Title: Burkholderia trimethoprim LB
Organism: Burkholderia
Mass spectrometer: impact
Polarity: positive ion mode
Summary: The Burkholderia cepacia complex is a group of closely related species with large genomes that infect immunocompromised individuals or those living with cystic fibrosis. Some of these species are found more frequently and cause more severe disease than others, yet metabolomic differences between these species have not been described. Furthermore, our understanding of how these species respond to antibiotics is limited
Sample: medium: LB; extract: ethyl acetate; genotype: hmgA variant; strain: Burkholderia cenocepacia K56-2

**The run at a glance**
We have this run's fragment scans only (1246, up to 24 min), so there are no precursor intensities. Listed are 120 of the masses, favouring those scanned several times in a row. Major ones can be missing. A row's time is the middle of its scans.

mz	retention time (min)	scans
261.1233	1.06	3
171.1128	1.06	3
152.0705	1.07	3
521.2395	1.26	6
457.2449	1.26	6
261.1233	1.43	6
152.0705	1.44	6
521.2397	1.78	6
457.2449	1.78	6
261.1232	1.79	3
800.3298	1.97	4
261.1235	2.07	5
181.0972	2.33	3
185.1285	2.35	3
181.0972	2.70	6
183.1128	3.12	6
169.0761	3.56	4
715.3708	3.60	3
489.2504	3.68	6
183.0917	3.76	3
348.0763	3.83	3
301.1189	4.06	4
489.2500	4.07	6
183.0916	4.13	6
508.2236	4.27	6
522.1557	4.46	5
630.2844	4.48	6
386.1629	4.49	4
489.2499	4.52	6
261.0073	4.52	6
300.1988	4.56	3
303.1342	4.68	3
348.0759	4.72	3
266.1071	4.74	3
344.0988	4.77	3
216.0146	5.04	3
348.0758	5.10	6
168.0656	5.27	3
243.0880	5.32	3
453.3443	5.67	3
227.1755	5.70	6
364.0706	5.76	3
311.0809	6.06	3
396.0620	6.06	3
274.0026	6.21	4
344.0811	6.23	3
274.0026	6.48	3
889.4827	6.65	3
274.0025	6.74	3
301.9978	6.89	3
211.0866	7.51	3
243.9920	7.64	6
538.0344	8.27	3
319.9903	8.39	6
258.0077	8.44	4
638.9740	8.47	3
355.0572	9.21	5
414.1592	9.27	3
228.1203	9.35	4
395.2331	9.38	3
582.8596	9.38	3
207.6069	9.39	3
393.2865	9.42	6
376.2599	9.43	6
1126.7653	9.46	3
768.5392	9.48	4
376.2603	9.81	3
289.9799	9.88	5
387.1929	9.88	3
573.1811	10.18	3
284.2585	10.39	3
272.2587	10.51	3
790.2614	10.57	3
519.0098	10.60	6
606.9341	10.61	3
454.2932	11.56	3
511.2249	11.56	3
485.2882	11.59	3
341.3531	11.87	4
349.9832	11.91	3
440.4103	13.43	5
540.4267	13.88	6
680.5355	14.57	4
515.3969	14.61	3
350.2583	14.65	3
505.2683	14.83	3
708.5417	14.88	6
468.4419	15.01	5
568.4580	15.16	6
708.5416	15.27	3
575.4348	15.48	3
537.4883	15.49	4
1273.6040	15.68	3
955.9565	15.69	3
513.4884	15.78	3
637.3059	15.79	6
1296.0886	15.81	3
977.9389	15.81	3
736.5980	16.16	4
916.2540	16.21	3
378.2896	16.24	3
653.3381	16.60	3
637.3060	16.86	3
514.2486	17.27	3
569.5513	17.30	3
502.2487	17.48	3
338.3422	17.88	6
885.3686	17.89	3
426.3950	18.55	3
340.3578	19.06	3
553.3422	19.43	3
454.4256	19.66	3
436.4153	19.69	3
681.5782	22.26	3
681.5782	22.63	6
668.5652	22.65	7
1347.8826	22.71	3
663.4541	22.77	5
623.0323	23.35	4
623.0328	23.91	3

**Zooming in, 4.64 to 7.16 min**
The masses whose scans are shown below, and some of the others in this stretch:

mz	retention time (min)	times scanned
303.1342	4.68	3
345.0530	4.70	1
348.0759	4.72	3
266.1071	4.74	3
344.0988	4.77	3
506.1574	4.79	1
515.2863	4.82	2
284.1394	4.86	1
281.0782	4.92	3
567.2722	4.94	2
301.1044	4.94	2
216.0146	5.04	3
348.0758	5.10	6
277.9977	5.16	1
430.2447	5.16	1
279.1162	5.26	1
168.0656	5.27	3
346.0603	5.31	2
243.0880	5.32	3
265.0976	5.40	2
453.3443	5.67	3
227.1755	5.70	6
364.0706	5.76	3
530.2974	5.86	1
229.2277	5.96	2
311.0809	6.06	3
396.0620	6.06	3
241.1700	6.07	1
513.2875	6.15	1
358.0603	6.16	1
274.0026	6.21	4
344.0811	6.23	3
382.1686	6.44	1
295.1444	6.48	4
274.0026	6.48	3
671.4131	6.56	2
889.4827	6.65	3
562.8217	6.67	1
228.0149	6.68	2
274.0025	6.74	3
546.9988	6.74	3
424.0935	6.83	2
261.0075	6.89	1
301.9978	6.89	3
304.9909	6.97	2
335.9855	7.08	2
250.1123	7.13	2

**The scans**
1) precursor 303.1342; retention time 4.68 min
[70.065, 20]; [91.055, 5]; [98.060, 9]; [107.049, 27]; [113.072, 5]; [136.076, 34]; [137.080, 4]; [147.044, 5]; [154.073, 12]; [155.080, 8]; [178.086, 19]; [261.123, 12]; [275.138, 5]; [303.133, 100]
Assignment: Ion C16H19N2O4+, likely [M+H]+ of C16H18N2O4; structure open. Estimated probability 0.99.
Possible structures for C16H18N2O4 [M+H]+ (probability): CC(=O)Oc1ccc(CC2NC(=O)C3CCCN3C2=O)cc1 (in silico): 0.22 | not listed: 0.78
Peaks: 70.065: C4H8N+ | 91.055: C7H7+ | 98.060: C5H8NO+ | 107.049: C7H7O+ | 136.076: C8H10NO+ | 147.044: C9H7O2+ | 154.073: C7H10N2O2+• | 155.080: C7H11N2O2+ | 178.086: C10H12NO2+ | 261.123: C14H17N2O3+ (C2H2O lost) | 275.138: C15H19N2O3+ (CO lost) | 303.133: precursor

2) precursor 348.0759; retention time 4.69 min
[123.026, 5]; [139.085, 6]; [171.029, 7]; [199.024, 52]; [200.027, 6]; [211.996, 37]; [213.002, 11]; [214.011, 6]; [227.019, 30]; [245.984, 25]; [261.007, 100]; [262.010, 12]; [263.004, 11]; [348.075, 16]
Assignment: Tentative composition C14H22NO3S3+. Estimated probability 0.87.
Peaks: 123.026: C7H7S+ | 171.029: C8H11S2+ | 199.024: C9H11OS2+ | 211.996: C9H8O2S2+• | 227.019: C10H11O2S2+ | 245.984: C9H10O2S3+• | 261.007: C10H13O2S3+ (C4H9NO lost) | 348.075: precursor

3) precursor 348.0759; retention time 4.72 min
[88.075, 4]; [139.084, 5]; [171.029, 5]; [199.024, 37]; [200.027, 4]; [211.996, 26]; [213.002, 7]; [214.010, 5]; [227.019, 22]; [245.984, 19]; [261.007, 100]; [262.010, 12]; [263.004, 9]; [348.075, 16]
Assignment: Tentative composition C14H22NO3S3+. Estimated probability 0.87.
Peaks: 171.029: C8H11S2+ | 199.024: C9H11OS2+ | 211.996: C9H8O2S2+• | 227.019: C10H11O2S2+ | 245.984: C9H10O2S3+• | 261.007: C10H13O2S3+ (C4H9NO lost) | 348.075: precursor

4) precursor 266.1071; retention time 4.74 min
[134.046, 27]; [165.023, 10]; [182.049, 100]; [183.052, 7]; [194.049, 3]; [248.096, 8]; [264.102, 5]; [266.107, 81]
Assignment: [M+H]+ of C11H15N5OS, probably CSc1nc(NCC=C(C)CO)c2[nH]cnc2n1. Estimated probability 0.73.
Possible structures for C11H15N5OS [M+H]+ (probability): CSc1nc(NCC=C(C)CO)c2[nH]cnc2n1: 0.73 | not listed: 0.27
Peaks: 134.046: C5H4N5+ | 165.023: C6H5N4S+ | 182.049: C6H8N5S+ (C5H8O lost) | 248.096: C11H14N5S+ (H2O lost)

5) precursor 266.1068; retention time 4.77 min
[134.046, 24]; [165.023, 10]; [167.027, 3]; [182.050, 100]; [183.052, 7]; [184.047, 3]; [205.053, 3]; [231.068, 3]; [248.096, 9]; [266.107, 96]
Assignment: [M+H]+ of C11H15N5OS, probably CSc1nc(NCC=C(C)CO)c2[nH]cnc2n1. Estimated probability 0.73.
Possible structures for C11H15N5OS [M+H]+ (probability): CSc1nc(NCC=C(C)CO)c2[nH]cnc2n1: 0.73 | not listed: 0.27
Peaks: 134.046: C5H4N5+ | 165.023: C6H5N4S+ | 182.050: C6H8N5S+ (C5H8O lost) | 248.096: C11H14N5S+ (H2O lost) | 266.107: precursor

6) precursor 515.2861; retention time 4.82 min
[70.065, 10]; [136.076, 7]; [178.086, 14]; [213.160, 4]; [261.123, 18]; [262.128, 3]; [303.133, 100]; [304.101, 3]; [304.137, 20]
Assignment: Candidate ion formulas, none certain: C27H39N4O6+ 0.19. Low-mass fragments fit 136.076 C8H10NO+, 70.065 C4H8N+.

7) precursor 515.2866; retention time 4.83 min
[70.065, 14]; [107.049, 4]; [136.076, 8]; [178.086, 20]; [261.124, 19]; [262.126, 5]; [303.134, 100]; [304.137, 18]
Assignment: Tentative composition C27H39N4O6+. This ion alone may not settle the call. Estimated probability 0.79.
Peaks: 70.065: C4H8N+ | 136.076: C8H10NO+ | 178.086: C10H12NO2+ | 261.124: C14H17N2O3+ | 303.134: C16H19N2O4+

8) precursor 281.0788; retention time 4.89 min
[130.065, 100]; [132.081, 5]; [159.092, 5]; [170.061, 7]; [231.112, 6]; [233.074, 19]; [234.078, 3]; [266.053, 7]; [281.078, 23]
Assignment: Losses from the precursor: CH4S to 233.074. Low-mass fragments fit 132.081 C9H10N+, 130.065 C9H8N+. Commonly read as 130.065 (indole methylene), though other structures fit.

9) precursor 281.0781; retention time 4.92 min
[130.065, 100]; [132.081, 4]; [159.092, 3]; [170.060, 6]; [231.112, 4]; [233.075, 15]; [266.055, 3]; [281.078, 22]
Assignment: Candidate ion formulas, none certain: C13H17N2OS2+ 0.79. Top candidate: [M+H]+ of C13H16N2OS2. Under C13H17N2OS2+: assigned product ions: 233.075 C12H13N2OS+, 170.060 C11H8NO+, 132.081 C9H10N+, 130.065 C9H8N+. Losses from the precursor: CH4S to 233.075.

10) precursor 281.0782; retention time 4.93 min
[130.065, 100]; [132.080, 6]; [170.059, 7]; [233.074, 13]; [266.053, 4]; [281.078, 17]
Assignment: Candidate ion formulas, none certain: C13H17N2OS2+ 0.40. Losses from the precursor: CH4S to 233.074. Low-mass fragments fit 132.080 C9H10N+, 130.065 C9H8N+. Commonly read as 130.065 (indole methylene), though other structures fit.

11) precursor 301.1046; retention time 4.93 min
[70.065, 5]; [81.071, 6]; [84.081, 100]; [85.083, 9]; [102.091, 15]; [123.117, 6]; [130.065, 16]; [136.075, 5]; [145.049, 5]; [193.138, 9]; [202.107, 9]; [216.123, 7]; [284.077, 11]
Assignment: Candidate ion formulas, none certain: C13H21N2O2S2+ 0.27. Losses from the precursor: NH3 to 284.077. Low-mass fragments fit 145.049 C6H9O4+, 136.075 C8H10NO+, 130.065 C9H8N+, 123.117 C9H15+, 102.091 C5H12NO+, 84.081 C5H10N+. Commonly read as 130.065 (indole methylene), 84.081 (lysine or pipecolate immonium), though other structures fit.

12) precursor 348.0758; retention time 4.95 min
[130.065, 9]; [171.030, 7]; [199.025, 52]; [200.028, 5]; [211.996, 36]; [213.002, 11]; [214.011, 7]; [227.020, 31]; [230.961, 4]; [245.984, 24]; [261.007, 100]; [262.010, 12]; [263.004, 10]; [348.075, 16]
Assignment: Tentative composition C14H22NO3S3+. Estimated probability 0.87.
Peaks: 130.065: C9H8N+ | 171.030: C8H11S2+ | 199.025: C9H11OS2+ | 211.996: C9H8O2S2+• | 227.020: C10H11O2S2+ | 230.961: C8H7O2S3+ | 245.984: C9H10O2S3+• | 261.007: C10H13O2S3+ (C4H9NO lost) | 348.075: precursor

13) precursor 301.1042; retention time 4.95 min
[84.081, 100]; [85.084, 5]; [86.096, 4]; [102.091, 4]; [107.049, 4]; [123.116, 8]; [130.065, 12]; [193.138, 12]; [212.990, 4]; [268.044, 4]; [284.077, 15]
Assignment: Candidate ion formulas, none certain: C13H21N2O2S2+ 0.77. Top candidate: [M+H]+ of C13H20N2O2S2. Under C13H21N2O2S2+: fragment formulas: 284.077 C13H18NO2S2+, 130.065 C9H8N+, 123.116 C9H15+, 84.081 C5H10N+. Losses from the precursor: NH3 to 284.077.

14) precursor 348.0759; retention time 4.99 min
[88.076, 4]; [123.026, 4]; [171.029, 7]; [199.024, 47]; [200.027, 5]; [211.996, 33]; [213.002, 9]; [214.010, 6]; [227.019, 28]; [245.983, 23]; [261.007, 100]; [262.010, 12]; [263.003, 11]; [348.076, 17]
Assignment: Tentative composition C14H22NO3S3+. Estimated probability 0.87.
Peaks: 88.076: C4H10NO+ | 171.029: C8H11S2+ | 199.024: C9H11OS2+ | 211.996: C9H8O2S2+• | 227.019: C10H11O2S2+ | 245.983: C9H10O2S3+• | 261.007: C10H13O2S3+ (C4H9NO lost) | 348.076: precursor

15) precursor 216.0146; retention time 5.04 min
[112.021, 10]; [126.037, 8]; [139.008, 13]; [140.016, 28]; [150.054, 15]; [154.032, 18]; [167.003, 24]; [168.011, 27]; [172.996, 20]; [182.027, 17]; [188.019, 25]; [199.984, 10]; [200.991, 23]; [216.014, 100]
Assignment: Ion C8H10NO2S2+, likely [M+H]+ of C8H9NO2S2; structure open. Estimated probability 0.94.
Possible structures for C8H9NO2S2 [M+H]+ (probability): CSC1=CC(=O)C(N)=C(SC)C1=O (in silico): 0.08 | CSC1=C(SC)C(=O)C(N)=CC1=O (in silico): 0.07 | not listed: 0.85
Peaks: 112.021: C5H6NS+ | 126.037: C6H8NS+ (C2H2O2S lost) | 139.008: C6H5NOS+• | 140.016: C6H6NOS+ (C2H4OS lost) | 150.054: C8H8NO2+ (H2S2 lost) | 154.032: C7H8NOS+ (CH2OS lost) | 167.003: C7H5NO2S+• | 168.011: C7H6NO2S+ (CH4S lost) | 172.996: C6H7NOS2+• | 182.027: C8H8NO2S+ (H2S lost) | 188.019: C7H10NOS2+ (CO lost) | 199.984: C7H6NO2S2+ (CH4 lost) | 200.991: C7H7NO2S2+• | 216.014: precursor

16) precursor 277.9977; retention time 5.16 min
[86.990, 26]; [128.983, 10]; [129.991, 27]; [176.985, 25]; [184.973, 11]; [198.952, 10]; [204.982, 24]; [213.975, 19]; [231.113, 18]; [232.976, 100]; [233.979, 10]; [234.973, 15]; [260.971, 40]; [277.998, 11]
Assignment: Ion formula C9H12NO3S3+; adduct and structure open. Estimated probability 0.92.
Peaks: 86.990: C3H3OS+ | 128.983: C5H5S2+ | 176.985: C6H9S3+ | 184.973: C7H5O2S2+ (C2H7NOS lost) | 204.982: C7H9OS3+ (C2H3NO2 lost) | 213.975: C8H6O3S2+• | 232.976: C8H9O2S3+ (CH3NO lost) | 260.971: C9H9O3S3+ (NH3 lost) | 277.998: precursor

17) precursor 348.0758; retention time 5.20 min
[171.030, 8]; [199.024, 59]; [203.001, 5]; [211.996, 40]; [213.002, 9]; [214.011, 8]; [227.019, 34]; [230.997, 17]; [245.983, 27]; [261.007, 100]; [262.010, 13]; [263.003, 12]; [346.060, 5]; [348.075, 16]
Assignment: Tentative composition C14H22NO3S3+. Estimated probability 0.87.
Peaks: 171.030: C8H11S2+ | 199.024: C9H11OS2+ | 203.001: C8H11S3+ | 211.996: C9H8O2S2+• | 227.019: C10H11O2S2+ | 230.997: C9H11OS3+ | 245.983: C9H10O2S3+• | 261.007: C10H13O2S3+ (C4H9NO lost) | 348.075: precursor

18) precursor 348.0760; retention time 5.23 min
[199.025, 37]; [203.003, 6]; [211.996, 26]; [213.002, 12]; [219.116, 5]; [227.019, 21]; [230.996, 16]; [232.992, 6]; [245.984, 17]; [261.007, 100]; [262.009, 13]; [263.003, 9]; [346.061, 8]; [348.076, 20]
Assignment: Tentative composition C14H22NO3S3+. Estimated probability 0.87.
Peaks: 199.025: C9H11OS2+ | 211.996: C9H8O2S2+• | 227.019: C10H11O2S2+ | 230.996: C9H11OS3+ | 245.984: C9H10O2S3+• | 261.007: C10H13O2S3+ (C4H9NO lost) | 348.076: precursor

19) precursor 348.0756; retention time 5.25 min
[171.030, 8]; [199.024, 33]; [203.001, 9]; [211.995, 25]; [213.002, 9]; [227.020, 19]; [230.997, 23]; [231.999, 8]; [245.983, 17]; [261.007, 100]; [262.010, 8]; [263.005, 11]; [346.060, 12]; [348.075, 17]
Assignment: Tentative composition C14H22NO3S3+. Estimated probability 0.87.
Peaks: 171.030: C8H11S2+ | 199.024: C9H11OS2+ | 203.001: C8H11S3+ | 211.995: C9H8O2S2+• | 227.020: C10H11O2S2+ | 230.997: C9H11OS3+ | 245.983: C9H10O2S3+• | 261.007: C10H13O2S3+ (C4H9NO lost) | 348.075: precursor

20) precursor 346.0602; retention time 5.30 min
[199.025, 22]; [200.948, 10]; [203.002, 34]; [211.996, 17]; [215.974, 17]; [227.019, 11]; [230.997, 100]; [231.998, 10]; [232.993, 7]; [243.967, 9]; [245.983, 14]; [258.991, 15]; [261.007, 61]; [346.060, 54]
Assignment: Unassigned.

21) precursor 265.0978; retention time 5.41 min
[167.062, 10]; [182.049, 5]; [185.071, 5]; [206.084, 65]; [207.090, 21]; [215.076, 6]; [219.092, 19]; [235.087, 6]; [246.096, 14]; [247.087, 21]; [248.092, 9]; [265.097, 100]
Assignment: [M+H]+ of C16H12N2O2, probably Perlolyrine, OCc1ccc(-c2nccc3c2[nH]c2ccccc23)o1. Estimated probability 0.73.
Possible structures for C16H12N2O2 [M+H]+ (probability): Perlolyrine, OCc1ccc(-c2nccc3c2[nH]c2ccccc23)o1: 0.73 | not listed: 0.27
Peaks: 185.071: C11H9N2O+ (C5H4O lost) | 206.084: C14H10N2+• | 219.092: C15H11N2+ (CH2O2 lost) | 235.087: C15H11N2O+ (CH2O lost) | 265.097: precursor

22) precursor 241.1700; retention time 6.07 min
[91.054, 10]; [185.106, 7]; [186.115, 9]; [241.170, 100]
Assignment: Ion formula C16H21N2+; adduct and structure open. Estimated probability 0.99.
Peaks: 91.054: C7H7+ | 185.106: C12H13N2+ (C4H8 lost) | 186.115: C12H14N2+• | 241.170: precursor

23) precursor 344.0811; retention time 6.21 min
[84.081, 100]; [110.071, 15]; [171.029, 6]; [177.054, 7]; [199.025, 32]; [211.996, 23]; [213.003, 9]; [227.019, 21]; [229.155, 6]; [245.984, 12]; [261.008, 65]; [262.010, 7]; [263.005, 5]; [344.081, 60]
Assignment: Candidate ion formulas, none certain: C15H14N5O3S+ 0.61. Top candidate: [M+H]+ of C15H13N5O3S. Under C15H14N5O3S+: fragments: 177.054 C10H9O3+, 110.071 C5H8N3+.

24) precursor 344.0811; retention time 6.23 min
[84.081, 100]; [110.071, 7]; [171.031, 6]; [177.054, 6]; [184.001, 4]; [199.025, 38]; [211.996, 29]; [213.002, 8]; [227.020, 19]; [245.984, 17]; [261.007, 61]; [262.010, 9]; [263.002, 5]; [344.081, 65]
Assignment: Candidate ion formulas, none certain: C15H14N5O3S+ 0.61. Top candidate: [M+H]+ of C15H13N5O3S. Under C15H14N5O3S+: peaks explained: 177.054 C10H9O3+, 110.071 C5H8N3+.

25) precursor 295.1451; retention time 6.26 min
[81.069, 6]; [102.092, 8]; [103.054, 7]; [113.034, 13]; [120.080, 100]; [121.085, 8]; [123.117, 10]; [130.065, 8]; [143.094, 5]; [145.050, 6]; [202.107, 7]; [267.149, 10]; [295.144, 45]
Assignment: Tentative composition C18H19N2O2+. Estimated probability 0.76.
Peaks: 81.069: C6H9+ | 102.092: C5H12NO+ | 103.054: C8H7+ | 113.034: C4H5N2O2+ | 120.080: C8H10N+ | 130.065: C9H8N+ | 267.149: C17H19N2O+ (CO lost) | 295.144: precursor

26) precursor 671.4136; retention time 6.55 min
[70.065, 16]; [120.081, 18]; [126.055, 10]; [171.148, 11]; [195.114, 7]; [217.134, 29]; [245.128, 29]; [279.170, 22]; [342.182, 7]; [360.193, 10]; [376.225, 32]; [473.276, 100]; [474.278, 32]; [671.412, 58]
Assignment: [M+H]+ of C35H54N6O7; a weak lead is CC(C)CC(NC(=O)C(Cc1ccccc1)NC(=O)C1CCCN1C(=O)C1CCCN1C(=O)C(NC(=O)C(N)C(C)C)C(C)C)C(=O)O or something close to it. Estimated probability 0.58. Likely class: Polypeptides.
Peaks: 70.065: C4H8N+ | 120.081: C8H10N+ | 126.055: C6H8NO2+ | 171.148: C9H19N2O+ | 217.134: C13H17N2O+ | 245.128: C14H17N2O2+ | 279.170: C15H23N2O3+ | 342.182: C19H24N3O3+ | 473.276: C25H37N4O5+ | 671.412: precursor

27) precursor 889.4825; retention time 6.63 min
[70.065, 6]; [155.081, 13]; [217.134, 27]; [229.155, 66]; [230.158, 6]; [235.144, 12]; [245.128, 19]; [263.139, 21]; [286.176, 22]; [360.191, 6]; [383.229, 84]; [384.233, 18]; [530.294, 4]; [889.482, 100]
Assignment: [M+H]+ of C46H64N8O10; a weak lead is CCC(C)C(NC(=O)C1CCCN1C(=O)CNC(=O)C1CCCN1C(=O)C(Cc1ccccc1)NC(=O)C1CCCN1C(=O)C(Cc1ccc(O)cc1)NC(=O)C(N)C(C)C)C(=O)O or something close to it. Estimated probability 0.51.
Possible structures for C46H64N8O10 [M+H]+ (probability): CCC(C)C(NC(=O)C1CCCN1C(=O)CNC(=O)C1CCCN1C(=O)C(Cc1ccccc1)NC(=O)C1CCCN1C(=O)C(Cc1ccc(O)cc1)NC(=O)C(N)C(C)C)C(=O)O: 0.38 | not listed: 0.62
Peaks: 70.065: C4H8N+ | 155.081: C7H11N2O2+ | 217.134: C13H17N2O+ | 229.155: C11H21N2O3+ | 235.144: C13H19N2O2+ | 245.128: C14H17N2O2+ | 263.139: C14H19N2O3+ | 360.191: C19H26N3O4+ | 530.294: C26H44NO10+ | 889.482: precursor

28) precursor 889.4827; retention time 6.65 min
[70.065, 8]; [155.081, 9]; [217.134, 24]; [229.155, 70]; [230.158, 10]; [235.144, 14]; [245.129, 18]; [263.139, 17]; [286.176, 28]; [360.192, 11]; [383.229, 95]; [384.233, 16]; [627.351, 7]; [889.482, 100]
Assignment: [M+H]+ of C46H64N8O10; a weak lead is CCC(C)C(NC(=O)C1CCCN1C(=O)CNC(=O)C1CCCN1C(=O)C(Cc1ccccc1)NC(=O)C1CCCN1C(=O)C(Cc1ccc(O)cc1)NC(=O)C(N)C(C)C)C(=O)O or something close to it. Estimated probability 0.51.
Possible structures for C46H64N8O10 [M+H]+ (probability): CCC(C)C(NC(=O)C1CCCN1C(=O)CNC(=O)C1CCCN1C(=O)C(Cc1ccccc1)NC(=O)C1CCCN1C(=O)C(Cc1ccc(O)cc1)NC(=O)C(N)C(C)C)C(=O)O: 0.38 | not listed: 0.62
Peaks: 70.065: C4H8N+ | 155.081: C7H11N2O2+ | 217.134: C13H17N2O+ | 229.155: C11H21N2O3+ | 235.144: C13H19N2O2+ | 245.129: C14H17N2O2+ | 263.139: C14H19N2O3+ | 286.176: C13H24N3O4+ | 889.482: precursor

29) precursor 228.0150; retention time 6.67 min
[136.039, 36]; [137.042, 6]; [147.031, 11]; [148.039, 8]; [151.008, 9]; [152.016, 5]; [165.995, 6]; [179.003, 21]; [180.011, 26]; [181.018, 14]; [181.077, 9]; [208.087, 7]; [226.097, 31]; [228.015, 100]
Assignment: Losses from the precursor: CH4S to 180.011. Low-mass fragments fit 148.039 C8H6NO2+.

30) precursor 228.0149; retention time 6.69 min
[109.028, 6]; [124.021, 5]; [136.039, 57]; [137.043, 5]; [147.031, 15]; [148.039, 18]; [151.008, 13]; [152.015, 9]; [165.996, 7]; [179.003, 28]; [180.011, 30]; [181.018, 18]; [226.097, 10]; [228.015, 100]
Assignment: Formula C9H9NO2S2 ([M+H]+), rings plus double bonds: 6. No structure assigned.
Peaks: 109.028: C6H5O2+ | 124.021: C6H6NS+ | 136.039: C7H6NO2+ (C2H4S2 lost) | 147.031: C8H5NO2+• | 148.039: C8H6NO2+ (CH4S2 lost) | 151.008: C7H5NOS+• | 152.015: C7H6NOS+ (C2H4OS lost) | 165.996: C7H4NO2S+ (C2H6S lost) | 179.003: C8H5NO2S+• | 180.011: C8H6NO2S+ (CH4S lost) | 181.018: C8H7NO2S+• | 228.015: precursor

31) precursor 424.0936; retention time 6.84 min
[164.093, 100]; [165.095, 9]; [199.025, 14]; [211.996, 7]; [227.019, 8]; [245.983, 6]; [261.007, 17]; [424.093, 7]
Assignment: Candidate ion formulas, none certain: C16H20N5O5P2+ 0.24. Low-mass fragments fit 164.093 C7H10N5+.

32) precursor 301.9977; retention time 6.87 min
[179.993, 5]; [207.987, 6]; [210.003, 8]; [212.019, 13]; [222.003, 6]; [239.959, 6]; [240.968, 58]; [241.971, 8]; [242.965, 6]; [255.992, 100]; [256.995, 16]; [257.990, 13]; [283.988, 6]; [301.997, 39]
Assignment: Likely metal adduct ion. Estimated probability 0.57.

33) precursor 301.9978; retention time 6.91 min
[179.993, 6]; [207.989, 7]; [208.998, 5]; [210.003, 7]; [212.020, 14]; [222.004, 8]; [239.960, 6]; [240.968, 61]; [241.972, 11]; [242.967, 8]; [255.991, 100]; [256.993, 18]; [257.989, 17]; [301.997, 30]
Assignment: Likely metal adduct ion. Estimated probability 0.57.

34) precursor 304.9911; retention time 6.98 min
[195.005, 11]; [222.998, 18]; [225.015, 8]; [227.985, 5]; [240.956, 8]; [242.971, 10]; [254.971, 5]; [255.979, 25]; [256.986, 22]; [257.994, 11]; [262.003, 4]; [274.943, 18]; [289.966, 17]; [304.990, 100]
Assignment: Likely inorganic or metal-containing ion. Estimated probability 0.80.

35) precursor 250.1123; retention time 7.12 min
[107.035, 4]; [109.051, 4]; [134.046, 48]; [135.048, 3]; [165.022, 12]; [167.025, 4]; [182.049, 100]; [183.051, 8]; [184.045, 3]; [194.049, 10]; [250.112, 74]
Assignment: Ion C11H16N5S+, likely [M+H]+ of C11H15N5S; structure open. Estimated probability 0.98. Likely class: Imidazopyrimidines.
Possible structures for C11H15N5S [M+H]+ (probability): N-(3-methylbut-2-enyl)-2-methylsulfanyl-7H-purin-6-amine, CSc1nc(NCC=C(C)C)c2[nH]cnc2n1: 0.34 | not listed: 0.66
Peaks: 107.035: C4H3N4+ | 134.046: C5H4N5+ | 165.022: C6H5N4S+ (C5H11N lost) | 182.049: C6H8N5S+ (C5H8 lost) | 194.049: C7H8N5S+ (C4H8 lost) | 250.112: precursor

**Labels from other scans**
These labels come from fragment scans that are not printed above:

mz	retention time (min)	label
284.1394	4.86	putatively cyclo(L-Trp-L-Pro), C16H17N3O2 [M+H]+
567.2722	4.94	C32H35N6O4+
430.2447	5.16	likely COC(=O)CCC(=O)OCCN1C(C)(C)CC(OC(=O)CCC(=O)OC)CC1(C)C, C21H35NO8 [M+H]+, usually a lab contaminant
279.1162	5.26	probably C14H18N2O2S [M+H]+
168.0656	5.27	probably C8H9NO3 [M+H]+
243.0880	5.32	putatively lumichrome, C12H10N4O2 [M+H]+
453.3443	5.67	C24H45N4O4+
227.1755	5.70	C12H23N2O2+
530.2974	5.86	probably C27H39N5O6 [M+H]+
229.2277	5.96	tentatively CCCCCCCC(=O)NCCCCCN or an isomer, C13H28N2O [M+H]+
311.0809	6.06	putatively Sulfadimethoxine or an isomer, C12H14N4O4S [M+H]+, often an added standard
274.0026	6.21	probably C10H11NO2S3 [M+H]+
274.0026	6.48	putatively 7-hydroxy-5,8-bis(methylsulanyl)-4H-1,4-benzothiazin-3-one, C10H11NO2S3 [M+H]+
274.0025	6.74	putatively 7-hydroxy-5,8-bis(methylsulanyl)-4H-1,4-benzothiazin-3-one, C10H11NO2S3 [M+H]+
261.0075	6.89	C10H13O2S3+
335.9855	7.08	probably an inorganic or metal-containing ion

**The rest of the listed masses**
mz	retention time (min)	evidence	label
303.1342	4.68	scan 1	probably C16H18N2O4 [M+H]+
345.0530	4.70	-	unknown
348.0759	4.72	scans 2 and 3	tentatively C14H22NO3S3+
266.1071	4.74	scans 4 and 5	likely CSc1nc(NCC=C(C)CO)c2[nH]cnc2n1, C11H15N5OS [M+H]+
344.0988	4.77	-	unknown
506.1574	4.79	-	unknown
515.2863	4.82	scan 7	tentatively C27H39N4O6+
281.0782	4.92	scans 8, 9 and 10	unknown
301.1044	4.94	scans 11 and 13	unknown
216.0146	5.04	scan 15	probably C8H9NO2S2 [M+H]+
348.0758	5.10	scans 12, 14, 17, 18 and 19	tentatively C14H22NO3S3+
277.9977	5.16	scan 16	C9H12NO3S3+
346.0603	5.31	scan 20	unknown
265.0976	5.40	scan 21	likely Perlolyrine, C16H12N2O2 [M+H]+
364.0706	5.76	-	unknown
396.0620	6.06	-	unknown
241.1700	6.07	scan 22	C16H21N2+
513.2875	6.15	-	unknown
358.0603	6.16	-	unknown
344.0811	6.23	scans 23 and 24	unknown
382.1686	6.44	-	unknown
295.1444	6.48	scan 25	tentatively C18H19N2O2+
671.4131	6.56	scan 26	tentatively CC(C)CC(NC(=O)C(Cc1ccccc1)NC(=O)C1CCCN1C(=O)C1CCCN1C(=O)C(NC(=O)C(N)C(C)C)C(C)C)C(=O)O or an isomer, C35H54N6O7 [M+H]+
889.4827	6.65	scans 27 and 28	tentatively CCC(C)C(NC(=O)C1CCCN1C(=O)CNC(=O)C1CCCN1C(=O)C(Cc1ccccc1)NC(=O)C1CCCN1C(=O)C(Cc1ccc(O)cc1)NC(=O)C(N)C(C)C)C(=O)O or an isomer, C46H64N8O10 [M+H]+
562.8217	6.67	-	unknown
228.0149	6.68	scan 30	probably C9H9NO2S2 [M+H]+
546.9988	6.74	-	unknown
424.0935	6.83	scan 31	unknown
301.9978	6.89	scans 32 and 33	probably a metal adduct ion
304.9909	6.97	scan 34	probably an inorganic or metal-containing ion
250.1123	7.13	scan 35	probably C11H15N5S [M+H]+